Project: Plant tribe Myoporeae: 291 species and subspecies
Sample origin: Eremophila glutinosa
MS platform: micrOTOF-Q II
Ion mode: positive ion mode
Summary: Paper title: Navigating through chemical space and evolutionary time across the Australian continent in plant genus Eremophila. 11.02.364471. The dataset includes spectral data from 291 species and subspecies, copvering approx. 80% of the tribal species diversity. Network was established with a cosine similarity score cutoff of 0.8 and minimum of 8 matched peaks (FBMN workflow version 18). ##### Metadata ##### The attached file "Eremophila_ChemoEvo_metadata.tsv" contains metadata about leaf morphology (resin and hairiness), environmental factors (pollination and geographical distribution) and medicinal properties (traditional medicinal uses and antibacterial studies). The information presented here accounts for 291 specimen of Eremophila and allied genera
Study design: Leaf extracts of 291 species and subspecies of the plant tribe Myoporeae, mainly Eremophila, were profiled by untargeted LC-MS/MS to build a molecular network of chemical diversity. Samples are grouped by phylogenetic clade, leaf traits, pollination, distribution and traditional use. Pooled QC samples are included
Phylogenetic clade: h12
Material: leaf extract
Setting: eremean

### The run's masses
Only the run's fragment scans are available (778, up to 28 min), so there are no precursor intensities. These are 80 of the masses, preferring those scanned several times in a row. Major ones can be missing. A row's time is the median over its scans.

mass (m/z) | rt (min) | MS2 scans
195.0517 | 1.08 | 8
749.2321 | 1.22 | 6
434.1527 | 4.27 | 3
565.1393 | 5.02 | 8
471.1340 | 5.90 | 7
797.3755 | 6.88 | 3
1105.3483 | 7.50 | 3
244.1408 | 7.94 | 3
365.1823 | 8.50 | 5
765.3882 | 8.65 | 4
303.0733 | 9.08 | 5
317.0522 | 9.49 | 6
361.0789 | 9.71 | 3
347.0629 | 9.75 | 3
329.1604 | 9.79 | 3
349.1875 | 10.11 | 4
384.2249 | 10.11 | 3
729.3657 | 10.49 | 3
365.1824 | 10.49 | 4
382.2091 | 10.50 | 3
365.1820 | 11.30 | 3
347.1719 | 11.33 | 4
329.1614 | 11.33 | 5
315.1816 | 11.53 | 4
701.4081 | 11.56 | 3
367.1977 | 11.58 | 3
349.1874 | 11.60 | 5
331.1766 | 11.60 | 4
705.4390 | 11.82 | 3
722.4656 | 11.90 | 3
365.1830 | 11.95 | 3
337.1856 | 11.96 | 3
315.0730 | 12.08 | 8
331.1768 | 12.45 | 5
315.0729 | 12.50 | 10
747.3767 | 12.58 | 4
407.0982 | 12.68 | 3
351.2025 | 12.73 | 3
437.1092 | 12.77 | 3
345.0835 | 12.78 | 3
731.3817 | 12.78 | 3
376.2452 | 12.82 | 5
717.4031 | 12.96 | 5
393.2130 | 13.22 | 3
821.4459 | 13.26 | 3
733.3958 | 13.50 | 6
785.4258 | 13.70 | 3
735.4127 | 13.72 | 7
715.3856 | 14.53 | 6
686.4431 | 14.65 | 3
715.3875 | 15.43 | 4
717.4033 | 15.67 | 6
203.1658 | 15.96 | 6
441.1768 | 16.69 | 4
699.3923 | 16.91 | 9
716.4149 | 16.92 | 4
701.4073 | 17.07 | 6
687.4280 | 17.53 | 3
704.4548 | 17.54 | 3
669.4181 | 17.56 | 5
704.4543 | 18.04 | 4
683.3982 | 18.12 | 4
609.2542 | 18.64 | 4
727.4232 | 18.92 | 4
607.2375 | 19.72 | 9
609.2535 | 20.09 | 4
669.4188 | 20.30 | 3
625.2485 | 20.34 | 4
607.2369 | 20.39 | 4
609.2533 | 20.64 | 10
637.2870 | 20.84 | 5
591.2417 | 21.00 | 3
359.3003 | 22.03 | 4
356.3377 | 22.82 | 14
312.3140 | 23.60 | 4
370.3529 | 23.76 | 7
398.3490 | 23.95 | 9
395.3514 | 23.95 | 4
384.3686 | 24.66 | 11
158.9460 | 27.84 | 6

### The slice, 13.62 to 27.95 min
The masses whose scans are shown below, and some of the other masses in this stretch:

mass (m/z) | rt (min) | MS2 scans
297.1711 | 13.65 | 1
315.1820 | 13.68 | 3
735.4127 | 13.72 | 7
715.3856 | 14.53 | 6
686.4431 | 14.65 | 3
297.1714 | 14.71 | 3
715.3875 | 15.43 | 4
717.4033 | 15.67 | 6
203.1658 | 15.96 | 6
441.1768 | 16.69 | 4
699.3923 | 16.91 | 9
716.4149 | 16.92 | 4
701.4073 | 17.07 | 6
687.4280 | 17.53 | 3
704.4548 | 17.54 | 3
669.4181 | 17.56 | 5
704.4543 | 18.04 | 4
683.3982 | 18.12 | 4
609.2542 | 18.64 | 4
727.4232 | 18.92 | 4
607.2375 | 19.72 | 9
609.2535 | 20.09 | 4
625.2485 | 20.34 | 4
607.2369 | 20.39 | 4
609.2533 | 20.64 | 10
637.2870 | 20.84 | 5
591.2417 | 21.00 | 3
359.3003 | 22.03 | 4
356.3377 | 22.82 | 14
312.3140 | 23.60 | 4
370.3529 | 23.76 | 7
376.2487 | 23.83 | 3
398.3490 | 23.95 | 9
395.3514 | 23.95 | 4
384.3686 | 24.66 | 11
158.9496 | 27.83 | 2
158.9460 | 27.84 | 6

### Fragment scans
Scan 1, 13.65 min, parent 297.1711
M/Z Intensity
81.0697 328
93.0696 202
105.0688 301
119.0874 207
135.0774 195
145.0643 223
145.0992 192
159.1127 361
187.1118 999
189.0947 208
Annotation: Assigned product ions: 187.1118 C13H15O+, 81.0697 C6H9+. Tentative composition C16H25O5+.

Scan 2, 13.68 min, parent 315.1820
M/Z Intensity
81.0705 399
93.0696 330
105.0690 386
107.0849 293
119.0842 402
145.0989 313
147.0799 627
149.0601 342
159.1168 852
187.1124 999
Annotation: Tentative composition C16H27O6+. This ion alone may not settle the call.

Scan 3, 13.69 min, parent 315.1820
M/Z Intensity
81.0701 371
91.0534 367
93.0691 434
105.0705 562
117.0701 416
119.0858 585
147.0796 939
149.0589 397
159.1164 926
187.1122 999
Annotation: Tentative composition C16H27O6+. This ion alone may not settle the call.

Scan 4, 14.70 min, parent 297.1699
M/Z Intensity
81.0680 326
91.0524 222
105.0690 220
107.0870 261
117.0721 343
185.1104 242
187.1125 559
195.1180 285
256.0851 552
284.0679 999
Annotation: Tentative composition C16H25O5+. Much of the strong signal is not assigned to this ion.

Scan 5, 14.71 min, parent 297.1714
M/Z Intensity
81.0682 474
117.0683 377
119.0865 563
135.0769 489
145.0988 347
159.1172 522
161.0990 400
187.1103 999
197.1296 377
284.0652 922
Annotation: Assigned product ions: 187.1103 C13H15O+, 119.0865 C9H11+. Tentative composition C16H25O5+.

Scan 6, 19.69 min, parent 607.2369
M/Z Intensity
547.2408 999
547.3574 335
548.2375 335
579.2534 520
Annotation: Tentative composition C28H40NaO13+. A better scan would help confirm this.

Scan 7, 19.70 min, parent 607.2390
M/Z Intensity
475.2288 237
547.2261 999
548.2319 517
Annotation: Tentative composition C28H40NaO13+. A better scan would help confirm this.

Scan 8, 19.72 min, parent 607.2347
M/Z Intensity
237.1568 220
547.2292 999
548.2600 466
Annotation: Tentative composition C28H40NaO13+. A better scan would help confirm this.

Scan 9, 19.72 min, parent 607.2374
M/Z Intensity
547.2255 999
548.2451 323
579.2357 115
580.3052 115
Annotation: Tentative composition C28H40NaO13+. A better scan would help confirm this.

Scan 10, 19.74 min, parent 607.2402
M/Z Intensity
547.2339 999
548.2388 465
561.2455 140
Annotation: Tentative composition C28H40NaO13+. A better scan would help confirm this.

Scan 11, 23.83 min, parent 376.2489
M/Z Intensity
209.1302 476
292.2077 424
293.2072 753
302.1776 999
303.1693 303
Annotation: Assigned ions: 302.1776 C18H24NO3+, 292.2077 C21H26N+. Tentative composition C22H34NO4+.

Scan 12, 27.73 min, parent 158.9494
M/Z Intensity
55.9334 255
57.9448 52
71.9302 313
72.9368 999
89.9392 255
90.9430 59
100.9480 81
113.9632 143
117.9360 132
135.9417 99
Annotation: Reads as inorganic or metal-containing ion.

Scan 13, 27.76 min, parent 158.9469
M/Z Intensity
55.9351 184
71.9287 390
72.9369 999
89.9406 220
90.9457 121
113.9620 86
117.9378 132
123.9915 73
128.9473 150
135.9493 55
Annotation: Reads as inorganic or metal-containing ion.

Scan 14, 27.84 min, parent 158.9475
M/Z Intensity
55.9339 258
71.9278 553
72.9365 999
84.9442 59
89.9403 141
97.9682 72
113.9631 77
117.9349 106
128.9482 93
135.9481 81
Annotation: Reads as inorganic or metal-containing ion.

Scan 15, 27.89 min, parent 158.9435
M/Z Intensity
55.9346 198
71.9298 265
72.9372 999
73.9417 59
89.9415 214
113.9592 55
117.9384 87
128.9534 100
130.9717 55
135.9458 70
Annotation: Reads as inorganic or metal-containing ion.

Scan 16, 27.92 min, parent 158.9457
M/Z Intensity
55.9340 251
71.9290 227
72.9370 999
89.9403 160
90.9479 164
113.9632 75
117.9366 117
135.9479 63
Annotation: Reads as inorganic or metal-containing ion.

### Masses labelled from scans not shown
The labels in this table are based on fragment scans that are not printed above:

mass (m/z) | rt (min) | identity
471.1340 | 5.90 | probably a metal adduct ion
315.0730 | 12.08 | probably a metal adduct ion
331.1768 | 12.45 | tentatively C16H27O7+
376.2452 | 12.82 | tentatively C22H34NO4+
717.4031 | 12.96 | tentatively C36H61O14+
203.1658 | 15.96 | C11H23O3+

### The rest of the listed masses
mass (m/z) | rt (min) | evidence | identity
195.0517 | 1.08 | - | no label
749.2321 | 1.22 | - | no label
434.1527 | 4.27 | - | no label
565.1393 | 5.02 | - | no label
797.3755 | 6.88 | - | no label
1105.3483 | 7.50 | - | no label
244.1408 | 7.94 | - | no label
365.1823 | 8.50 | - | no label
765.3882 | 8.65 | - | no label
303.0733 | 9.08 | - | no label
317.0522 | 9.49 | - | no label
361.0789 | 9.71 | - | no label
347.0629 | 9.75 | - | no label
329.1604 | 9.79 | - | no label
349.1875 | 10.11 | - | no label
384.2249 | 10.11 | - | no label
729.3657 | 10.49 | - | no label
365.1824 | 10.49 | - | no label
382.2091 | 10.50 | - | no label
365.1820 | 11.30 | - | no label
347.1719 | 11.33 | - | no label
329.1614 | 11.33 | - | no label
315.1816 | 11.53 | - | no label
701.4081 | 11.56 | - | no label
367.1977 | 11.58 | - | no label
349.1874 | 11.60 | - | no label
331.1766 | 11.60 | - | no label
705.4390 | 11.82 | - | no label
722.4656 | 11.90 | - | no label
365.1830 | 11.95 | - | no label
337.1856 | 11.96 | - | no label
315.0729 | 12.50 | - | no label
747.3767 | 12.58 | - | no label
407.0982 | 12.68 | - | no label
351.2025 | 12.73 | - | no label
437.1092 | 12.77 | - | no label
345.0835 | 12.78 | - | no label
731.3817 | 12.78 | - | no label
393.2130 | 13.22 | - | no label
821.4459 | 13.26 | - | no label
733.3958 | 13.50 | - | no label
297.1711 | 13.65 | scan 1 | tentatively C16H25O5+
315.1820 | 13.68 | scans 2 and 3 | tentatively C16H27O6+
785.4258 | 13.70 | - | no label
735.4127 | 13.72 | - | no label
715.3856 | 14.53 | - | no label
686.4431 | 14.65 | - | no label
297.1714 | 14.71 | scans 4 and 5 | tentatively C16H25O5+ (the spectrum may be mixed)
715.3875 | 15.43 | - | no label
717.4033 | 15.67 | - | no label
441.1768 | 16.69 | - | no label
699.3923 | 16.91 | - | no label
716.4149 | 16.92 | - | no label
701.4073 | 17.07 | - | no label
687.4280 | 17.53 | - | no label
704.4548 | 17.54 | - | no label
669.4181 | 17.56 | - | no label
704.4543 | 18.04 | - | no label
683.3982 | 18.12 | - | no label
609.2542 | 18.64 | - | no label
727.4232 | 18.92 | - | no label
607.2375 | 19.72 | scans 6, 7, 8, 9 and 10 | tentatively C28H40NaO13+
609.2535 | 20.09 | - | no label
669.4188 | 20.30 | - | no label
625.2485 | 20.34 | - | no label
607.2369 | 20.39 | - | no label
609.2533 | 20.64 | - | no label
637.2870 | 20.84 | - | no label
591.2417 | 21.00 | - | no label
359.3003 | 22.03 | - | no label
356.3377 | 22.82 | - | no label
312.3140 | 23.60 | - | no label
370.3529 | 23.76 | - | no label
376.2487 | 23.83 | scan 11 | tentatively C22H34NO4+
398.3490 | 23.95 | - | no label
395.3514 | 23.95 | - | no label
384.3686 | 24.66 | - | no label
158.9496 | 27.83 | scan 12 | probably an inorganic or metal-containing ion
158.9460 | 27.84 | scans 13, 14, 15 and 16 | probably an inorganic or metal-containing ion